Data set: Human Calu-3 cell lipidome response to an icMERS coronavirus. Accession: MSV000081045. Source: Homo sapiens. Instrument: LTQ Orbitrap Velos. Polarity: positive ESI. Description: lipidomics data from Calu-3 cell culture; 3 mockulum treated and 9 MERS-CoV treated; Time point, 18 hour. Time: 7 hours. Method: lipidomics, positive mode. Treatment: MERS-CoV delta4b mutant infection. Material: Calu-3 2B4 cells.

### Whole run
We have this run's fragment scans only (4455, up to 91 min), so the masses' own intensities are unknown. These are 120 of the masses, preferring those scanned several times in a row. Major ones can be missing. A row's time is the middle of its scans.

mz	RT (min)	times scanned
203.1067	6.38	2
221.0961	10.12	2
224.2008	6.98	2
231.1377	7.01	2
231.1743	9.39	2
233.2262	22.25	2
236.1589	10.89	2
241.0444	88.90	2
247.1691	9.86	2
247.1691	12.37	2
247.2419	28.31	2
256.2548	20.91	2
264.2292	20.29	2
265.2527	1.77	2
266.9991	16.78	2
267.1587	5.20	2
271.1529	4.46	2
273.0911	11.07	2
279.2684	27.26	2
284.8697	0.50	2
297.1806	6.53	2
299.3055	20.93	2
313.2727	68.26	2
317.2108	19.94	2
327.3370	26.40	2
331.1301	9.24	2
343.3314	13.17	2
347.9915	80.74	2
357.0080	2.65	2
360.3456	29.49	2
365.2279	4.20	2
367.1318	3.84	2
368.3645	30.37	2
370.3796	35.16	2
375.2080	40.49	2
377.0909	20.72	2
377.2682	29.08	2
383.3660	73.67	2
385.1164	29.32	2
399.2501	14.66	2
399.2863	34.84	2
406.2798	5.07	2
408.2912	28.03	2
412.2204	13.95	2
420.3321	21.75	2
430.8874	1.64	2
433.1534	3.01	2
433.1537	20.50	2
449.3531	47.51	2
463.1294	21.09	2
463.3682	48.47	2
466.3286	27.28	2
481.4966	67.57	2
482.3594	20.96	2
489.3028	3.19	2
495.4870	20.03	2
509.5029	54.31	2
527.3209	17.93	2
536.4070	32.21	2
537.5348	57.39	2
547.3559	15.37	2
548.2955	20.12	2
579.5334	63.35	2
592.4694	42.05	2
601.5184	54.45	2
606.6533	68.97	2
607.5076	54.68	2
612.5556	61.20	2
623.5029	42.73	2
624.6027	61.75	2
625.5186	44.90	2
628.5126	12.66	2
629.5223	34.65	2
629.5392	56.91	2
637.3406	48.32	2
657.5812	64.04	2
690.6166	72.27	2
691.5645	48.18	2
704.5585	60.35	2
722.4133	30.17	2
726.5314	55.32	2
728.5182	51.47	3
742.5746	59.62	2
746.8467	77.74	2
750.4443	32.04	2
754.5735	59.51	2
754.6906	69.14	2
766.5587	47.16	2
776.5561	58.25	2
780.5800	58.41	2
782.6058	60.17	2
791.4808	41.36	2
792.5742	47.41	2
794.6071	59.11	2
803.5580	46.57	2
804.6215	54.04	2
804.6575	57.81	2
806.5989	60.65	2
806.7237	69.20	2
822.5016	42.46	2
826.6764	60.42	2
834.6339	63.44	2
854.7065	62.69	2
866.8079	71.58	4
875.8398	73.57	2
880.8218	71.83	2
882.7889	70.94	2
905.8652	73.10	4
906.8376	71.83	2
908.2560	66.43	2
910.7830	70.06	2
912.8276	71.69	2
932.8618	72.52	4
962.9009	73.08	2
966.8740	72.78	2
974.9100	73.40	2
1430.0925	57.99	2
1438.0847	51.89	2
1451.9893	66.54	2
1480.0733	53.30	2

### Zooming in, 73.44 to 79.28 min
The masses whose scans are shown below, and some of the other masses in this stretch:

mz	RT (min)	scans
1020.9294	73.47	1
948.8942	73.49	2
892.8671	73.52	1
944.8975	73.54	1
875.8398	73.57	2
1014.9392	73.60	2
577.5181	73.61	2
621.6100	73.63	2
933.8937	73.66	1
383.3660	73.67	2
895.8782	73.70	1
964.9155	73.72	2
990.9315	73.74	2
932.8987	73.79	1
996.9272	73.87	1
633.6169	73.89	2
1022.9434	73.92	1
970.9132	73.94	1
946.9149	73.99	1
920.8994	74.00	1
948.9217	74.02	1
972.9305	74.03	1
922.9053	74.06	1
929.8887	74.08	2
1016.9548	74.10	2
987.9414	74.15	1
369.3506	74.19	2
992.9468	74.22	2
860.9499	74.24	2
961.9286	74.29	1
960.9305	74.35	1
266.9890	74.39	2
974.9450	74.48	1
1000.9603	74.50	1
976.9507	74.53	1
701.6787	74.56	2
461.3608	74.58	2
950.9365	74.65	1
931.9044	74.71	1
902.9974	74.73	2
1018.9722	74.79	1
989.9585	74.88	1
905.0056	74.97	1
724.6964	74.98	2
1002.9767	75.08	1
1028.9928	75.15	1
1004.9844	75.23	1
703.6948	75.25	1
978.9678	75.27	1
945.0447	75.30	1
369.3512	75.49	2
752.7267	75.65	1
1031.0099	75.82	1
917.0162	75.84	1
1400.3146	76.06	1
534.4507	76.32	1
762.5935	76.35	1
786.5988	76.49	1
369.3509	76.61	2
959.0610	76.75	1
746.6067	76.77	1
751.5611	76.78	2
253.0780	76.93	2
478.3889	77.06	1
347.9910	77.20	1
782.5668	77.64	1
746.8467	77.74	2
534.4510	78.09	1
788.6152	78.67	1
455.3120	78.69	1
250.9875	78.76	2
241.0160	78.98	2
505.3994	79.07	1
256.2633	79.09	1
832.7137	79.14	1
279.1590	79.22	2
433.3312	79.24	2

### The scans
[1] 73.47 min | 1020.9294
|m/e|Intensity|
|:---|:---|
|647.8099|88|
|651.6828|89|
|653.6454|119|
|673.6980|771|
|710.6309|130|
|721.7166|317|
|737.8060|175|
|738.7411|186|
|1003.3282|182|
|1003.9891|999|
Ion formula probably C67H122NO5+. A better scan would help confirm this.

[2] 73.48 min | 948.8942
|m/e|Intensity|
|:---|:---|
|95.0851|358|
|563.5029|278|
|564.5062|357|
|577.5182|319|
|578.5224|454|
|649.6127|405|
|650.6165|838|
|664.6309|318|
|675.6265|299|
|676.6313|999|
Lipid: TG 57:1 (C60H114O6, [M+NH4]+).
Peak assignments: 95.0851 = C7H11+ | 563.5029 = C36H67O4+ | 577.5182 = C37H69O4+ | 649.6127 = C42H81O4+ | 675.6265 = C44H83O4+

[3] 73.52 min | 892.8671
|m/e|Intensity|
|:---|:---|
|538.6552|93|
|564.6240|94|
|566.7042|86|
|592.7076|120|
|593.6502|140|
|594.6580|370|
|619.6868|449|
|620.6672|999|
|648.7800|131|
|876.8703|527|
Ion formula probably C57H114NO5+.

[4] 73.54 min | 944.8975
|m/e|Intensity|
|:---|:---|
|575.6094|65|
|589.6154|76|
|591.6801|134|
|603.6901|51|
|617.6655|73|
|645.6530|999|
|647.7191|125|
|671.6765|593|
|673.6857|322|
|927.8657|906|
Ion formula probably C61H118NO5+.

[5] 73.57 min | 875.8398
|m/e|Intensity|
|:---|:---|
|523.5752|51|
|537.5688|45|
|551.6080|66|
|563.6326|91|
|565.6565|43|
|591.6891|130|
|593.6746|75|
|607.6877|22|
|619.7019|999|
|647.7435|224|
Ion formula C57H111O5+; adduct and structure open. A better scan would help confirm this.

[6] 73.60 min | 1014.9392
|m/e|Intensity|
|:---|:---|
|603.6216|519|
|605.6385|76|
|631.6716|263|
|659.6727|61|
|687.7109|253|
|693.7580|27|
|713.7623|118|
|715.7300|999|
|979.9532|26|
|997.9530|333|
Ion formula C65H124NO6+; adduct and structure open. A better scan would help confirm this.

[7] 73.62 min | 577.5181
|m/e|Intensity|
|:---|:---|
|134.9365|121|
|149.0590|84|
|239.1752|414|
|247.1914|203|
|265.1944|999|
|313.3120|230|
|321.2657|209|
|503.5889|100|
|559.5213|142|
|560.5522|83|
Ion formula probably C37H69O4+. A better scan would help confirm this.
Peak assignments: 149.0590 = C9H9O2+ | 247.1914 = C13H27O4+ | 265.1944 = C20H25+

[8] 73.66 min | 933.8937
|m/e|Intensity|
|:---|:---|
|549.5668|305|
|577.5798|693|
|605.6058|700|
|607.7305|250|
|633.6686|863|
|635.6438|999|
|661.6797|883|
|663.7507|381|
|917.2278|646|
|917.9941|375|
Ion formula probably C59H117N2O5+. A better scan would help confirm this.

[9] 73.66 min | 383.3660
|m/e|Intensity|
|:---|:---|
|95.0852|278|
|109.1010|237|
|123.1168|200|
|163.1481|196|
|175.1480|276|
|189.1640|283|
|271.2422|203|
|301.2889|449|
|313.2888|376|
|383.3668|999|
Ion formula C28H47+; adduct and structure open. Likely class: Steroids and steroid derivatives.
Peak assignments: 95.0852 = C7H11+ | 109.1010 = C8H13+ | 123.1168 = C9H15+ | 163.1481 = C12H19+ | 175.1480 = C13H19+ | 189.1640 = C14H21+ loss of C14H26 | 271.2422 = C20H31+ loss of C8H16 | 301.2889 = C22H37+ loss of C6H10 | 313.2888 = C23H37+ loss of C5H10 | 383.3668 = precursor

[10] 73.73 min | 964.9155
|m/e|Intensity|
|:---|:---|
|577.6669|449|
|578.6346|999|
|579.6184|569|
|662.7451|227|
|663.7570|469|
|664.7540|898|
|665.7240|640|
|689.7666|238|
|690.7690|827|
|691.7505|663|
Ion formula probably C61H120NO6+. The selected precursor is its M+2 isotope peak.

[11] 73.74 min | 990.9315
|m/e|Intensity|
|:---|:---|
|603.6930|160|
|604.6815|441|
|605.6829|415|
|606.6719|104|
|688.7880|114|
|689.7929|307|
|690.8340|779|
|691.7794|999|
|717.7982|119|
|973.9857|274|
Ion formula probably C63H122NO6+. The selected precursor is its M+2 isotope peak.

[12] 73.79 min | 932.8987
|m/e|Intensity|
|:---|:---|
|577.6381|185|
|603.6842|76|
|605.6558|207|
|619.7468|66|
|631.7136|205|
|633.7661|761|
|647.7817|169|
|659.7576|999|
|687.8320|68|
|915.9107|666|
Ion formula probably C60H118NO5+. A better scan would help confirm this.

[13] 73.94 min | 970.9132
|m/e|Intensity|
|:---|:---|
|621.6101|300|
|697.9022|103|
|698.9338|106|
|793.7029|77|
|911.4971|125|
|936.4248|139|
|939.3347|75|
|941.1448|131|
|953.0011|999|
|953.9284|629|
Ion formula probably C63H120NO5+. A better scan would help confirm this.

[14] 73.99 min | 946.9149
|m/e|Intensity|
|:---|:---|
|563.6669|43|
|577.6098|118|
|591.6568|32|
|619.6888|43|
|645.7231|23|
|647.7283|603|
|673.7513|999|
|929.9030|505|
Ion formula probably C61H120NO5+.

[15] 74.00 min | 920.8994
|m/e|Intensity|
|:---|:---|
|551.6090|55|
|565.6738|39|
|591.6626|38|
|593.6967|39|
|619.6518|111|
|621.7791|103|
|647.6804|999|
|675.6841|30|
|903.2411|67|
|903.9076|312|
Ion formula probably C59H118NO5+. A better scan would help confirm this.

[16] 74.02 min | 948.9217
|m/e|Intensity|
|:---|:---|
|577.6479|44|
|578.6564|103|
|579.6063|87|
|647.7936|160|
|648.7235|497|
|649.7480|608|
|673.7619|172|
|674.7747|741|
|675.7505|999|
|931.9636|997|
Ion formula probably C61H120NO5+. The selected precursor is its M+2 isotope peak.

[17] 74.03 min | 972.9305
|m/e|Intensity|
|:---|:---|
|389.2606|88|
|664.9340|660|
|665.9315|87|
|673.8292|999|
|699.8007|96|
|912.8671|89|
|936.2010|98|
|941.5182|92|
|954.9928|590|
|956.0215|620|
Ion formula probably C63H122NO5+. A better scan would help confirm this.

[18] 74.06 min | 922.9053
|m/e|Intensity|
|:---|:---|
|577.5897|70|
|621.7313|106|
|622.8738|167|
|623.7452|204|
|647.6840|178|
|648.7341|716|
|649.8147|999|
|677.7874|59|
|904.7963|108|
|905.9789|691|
Ion formula probably C59H118NO5+. The selected precursor is its M+2 isotope peak.

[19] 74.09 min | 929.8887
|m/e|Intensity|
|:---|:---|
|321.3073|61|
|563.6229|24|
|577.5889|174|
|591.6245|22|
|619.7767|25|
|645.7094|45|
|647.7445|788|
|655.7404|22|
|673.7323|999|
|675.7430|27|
Ion formula probably C61H117O5+. A better scan would help confirm this.

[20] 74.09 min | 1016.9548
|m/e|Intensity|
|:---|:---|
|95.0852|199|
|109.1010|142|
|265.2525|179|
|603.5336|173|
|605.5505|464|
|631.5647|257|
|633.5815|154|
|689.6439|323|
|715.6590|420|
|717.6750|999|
Lipid: TG 62:2 (C65H122O6, [M+NH4]+).
Peak assignments: 95.0852 = C7H11+ | 109.1010 = C8H13+ | 265.2525 = C18H33O+ | 603.5336 = C39H71O4+ | 605.5505 = C39H73O4+ | 631.5647 = C41H75O4+ | 633.5815 = C41H77O4+ | 689.6439 = C45H85O4+ | 715.6590 = C47H87O4+ | 717.6750 = C47H89O4+

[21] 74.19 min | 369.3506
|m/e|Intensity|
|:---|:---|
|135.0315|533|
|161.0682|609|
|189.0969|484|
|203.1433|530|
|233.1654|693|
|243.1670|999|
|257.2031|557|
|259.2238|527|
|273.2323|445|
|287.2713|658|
Ion formula C27H45+; adduct and structure open. A better scan would help confirm this. Much of the strong signal is not assigned to this ion.

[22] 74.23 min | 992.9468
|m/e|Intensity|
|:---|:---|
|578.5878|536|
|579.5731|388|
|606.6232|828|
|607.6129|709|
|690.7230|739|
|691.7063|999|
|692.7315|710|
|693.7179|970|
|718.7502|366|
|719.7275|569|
Ion formula probably C63H124NO6+. The selected precursor is its M+2 isotope peak.

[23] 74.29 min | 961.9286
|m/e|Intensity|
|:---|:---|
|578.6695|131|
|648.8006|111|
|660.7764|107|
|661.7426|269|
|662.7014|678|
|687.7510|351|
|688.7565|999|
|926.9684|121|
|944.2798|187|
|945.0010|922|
Ion formula probably C62H122NO5+. The selected precursor is its M+1 isotope peak.

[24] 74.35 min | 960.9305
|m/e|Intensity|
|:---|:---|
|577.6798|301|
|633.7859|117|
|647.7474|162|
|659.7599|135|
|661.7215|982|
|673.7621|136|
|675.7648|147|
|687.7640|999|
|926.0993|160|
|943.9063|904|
Ion formula probably C62H122NO5+.
Peak assignments: 661.7215 = C46H93O+ | 943.9063 = C62H119O5+ loss of NH3

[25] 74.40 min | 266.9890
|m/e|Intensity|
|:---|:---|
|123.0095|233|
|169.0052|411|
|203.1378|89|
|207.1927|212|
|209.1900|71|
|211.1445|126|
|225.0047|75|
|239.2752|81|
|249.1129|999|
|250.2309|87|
Reads as inorganic or metal-containing ion. A better scan would help confirm this.

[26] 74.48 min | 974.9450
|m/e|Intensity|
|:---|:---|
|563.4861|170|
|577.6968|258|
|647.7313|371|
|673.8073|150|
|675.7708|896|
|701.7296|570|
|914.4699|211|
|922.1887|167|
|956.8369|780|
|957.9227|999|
Ion formula probably C63H124NO5+.

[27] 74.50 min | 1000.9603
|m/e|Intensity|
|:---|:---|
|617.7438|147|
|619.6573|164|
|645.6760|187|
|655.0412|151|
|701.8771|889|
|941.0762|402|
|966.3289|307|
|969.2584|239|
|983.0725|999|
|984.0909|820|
Ion formula probably C65H126NO5+. A better scan would help confirm this.

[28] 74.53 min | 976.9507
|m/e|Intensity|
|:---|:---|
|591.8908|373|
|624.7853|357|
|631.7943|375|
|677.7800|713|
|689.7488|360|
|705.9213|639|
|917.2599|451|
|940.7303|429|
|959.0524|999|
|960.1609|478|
Ion formula probably C63H124NO5+. The selected precursor is its M+2 isotope peak.

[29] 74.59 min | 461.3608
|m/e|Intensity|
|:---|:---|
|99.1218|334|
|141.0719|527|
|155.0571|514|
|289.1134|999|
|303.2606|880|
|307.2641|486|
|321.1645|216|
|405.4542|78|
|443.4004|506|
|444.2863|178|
Ion formula probably C29H49O4+. A better scan would help confirm this. Much of the strong signal is not assigned to this ion.

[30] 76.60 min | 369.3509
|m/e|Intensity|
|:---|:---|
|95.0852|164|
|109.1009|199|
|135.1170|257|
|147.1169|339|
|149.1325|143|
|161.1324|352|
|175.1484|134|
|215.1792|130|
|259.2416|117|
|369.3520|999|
Ion formula C27H45+; adduct and structure open. Likely class: Steroids and steroid derivatives.
Peak assignments: 95.0852 = C7H11+ | 109.1009 = C8H13+ | 135.1170 = C10H15+ | 147.1169 = C11H15+ | 149.1325 = C11H17+ | 161.1324 = C12H17+ | 175.1484 = C13H19+ loss of C14H26 | 215.1792 = C16H23+ loss of C11H22 | 259.2416 = C19H31+ loss of C8H14 | 369.3520 = precursor

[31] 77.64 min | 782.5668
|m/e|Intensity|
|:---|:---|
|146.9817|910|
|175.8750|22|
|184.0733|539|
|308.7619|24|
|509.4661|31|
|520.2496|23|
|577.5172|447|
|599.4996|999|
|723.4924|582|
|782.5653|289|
[M+Na]+ of PC 34:1, C42H82NO8P.
Peak assignments: 146.9817 = C2H5NaO4P+ | 599.4996 = C37H68NaO4+ loss of C5H14NO4P | 723.4924 = C39H73NaO8P+ loss of C3H9N | 782.5653 = precursor

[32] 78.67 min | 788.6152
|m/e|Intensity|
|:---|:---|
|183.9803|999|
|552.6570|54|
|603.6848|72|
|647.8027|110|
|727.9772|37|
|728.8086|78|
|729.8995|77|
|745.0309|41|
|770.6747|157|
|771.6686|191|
Probably PC 36:1, C44H86NO8P, as [M+H]+.

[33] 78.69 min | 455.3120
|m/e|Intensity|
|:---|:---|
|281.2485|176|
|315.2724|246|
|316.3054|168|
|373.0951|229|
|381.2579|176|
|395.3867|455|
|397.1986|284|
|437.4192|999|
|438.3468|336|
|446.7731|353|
Ion formula probably C27H44NaO4+. Another ion of the same compound would help confirm this.

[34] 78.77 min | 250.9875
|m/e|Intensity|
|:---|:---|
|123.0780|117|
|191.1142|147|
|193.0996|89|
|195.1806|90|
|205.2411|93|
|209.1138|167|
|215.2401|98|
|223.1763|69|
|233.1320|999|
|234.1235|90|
Reads as inorganic or metal-containing ion. A better scan would help confirm this.

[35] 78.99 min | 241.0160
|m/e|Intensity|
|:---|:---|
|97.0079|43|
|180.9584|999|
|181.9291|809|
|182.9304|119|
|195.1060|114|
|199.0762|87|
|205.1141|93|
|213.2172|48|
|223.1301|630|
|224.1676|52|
Reads as inorganic or metal-containing ion. A better scan would help confirm this.

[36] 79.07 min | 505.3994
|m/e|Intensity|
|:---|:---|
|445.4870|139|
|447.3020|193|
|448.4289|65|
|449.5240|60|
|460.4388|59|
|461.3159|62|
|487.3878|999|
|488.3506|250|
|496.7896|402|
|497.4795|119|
Ion formula probably C30H53N2O4+.

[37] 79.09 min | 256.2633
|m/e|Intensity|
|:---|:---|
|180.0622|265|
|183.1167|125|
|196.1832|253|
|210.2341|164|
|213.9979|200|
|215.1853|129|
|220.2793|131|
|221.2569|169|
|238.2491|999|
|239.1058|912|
Ion formula probably C16H34NO+.

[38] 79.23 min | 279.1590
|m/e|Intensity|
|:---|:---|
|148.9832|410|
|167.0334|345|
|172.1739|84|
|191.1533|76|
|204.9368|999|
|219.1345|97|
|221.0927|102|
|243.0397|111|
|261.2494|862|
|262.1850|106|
Ion formula C16H23O4+; adduct and structure open. A better scan would help confirm this. Much of the strong signal is not assigned to this ion.

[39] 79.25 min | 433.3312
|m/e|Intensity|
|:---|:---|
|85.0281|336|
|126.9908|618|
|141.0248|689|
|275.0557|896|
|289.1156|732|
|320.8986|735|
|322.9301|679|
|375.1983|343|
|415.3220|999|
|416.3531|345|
Ion formula probably C27H45O4+. Much of the strong signal is not assigned to this ion.

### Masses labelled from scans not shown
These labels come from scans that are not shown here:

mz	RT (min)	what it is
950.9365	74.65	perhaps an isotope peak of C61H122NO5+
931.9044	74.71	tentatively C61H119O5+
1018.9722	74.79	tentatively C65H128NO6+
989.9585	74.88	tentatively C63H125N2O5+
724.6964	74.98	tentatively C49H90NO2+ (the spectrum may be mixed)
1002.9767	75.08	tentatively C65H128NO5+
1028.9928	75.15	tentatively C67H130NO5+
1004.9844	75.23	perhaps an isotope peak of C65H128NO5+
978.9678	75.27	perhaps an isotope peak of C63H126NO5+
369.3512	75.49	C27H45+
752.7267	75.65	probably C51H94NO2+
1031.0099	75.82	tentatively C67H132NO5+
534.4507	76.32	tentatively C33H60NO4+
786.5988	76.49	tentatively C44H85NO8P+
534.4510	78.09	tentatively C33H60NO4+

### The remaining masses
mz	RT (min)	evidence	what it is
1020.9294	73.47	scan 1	tentatively C67H122NO5+
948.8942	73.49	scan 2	TG 57:1, C60H114O6 [M+NH4]+
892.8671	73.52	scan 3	tentatively C57H114NO5+
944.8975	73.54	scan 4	tentatively C61H118NO5+
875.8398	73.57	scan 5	probably C57H111O5+
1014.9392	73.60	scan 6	probably C65H124NO6+
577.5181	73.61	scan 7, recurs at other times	tentatively C37H69O4+ (perhaps background, or a peak's tail)
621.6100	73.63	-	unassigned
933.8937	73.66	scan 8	tentatively C59H117N2O5+
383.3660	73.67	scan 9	C28H47+
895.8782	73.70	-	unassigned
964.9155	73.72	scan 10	perhaps an isotope peak of C61H120NO6+
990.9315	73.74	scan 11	perhaps an isotope peak of C63H122NO6+
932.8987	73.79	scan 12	tentatively C60H118NO5+
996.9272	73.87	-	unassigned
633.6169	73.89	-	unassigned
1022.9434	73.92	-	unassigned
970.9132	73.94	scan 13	tentatively C63H120NO5+
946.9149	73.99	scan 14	tentatively C61H120NO5+
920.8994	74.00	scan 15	tentatively C59H118NO5+
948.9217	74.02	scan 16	perhaps an isotope peak of C61H120NO5+
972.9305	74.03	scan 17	tentatively C63H122NO5+
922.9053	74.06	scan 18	perhaps an isotope peak of C59H118NO5+
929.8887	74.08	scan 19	tentatively C61H117O5+
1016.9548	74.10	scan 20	TG 62:2, C65H122O6 [M+NH4]+
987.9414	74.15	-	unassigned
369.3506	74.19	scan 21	probably C27H45+ (the spectrum may be mixed)
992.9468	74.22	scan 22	perhaps an isotope peak of C63H124NO6+
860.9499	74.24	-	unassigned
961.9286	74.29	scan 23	perhaps an isotope peak of C62H122NO5+
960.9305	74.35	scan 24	tentatively C62H122NO5+
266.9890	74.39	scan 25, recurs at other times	probably an inorganic or metal-containing ion (perhaps background, or a peak's tail)
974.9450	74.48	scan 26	tentatively C63H124NO5+
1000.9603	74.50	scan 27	tentatively C65H126NO5+
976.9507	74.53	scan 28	perhaps an isotope peak of C63H124NO5+
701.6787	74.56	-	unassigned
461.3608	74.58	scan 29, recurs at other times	tentatively C29H49O4+ (the spectrum may be mixed) (perhaps background, or a peak's tail)
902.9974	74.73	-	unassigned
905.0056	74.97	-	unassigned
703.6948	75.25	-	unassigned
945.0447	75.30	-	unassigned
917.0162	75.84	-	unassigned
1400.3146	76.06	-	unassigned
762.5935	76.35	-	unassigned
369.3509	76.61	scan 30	C27H45+
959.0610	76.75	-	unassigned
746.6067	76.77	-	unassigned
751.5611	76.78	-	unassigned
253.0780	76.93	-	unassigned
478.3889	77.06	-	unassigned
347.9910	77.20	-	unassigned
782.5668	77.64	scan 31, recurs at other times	PC 34:1, C42H82NO8P [M+Na]+ (perhaps background, or a peak's tail)
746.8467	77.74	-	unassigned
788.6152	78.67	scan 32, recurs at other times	likely PC 36:1, C44H86NO8P [M+H]+ (perhaps background, or a peak's tail)
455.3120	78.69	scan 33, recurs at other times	tentatively C27H44NaO4+ (perhaps background, or a peak's tail)
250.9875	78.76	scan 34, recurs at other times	probably an inorganic or metal-containing ion (perhaps background, or a peak's tail)
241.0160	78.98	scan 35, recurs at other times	probably an inorganic or metal-containing ion (perhaps background, or a peak's tail)
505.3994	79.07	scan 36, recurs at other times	tentatively C30H53N2O4+ (perhaps background, or a peak's tail)
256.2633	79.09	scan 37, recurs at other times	tentatively C16H34NO+ (perhaps background, or a peak's tail)
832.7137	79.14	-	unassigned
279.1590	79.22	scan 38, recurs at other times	probably C16H23O4+ (the spectrum may be mixed) (perhaps background, or a peak's tail)
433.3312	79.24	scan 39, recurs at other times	tentatively C27H45O4+ (the spectrum may be mixed) (perhaps background, or a peak's tail)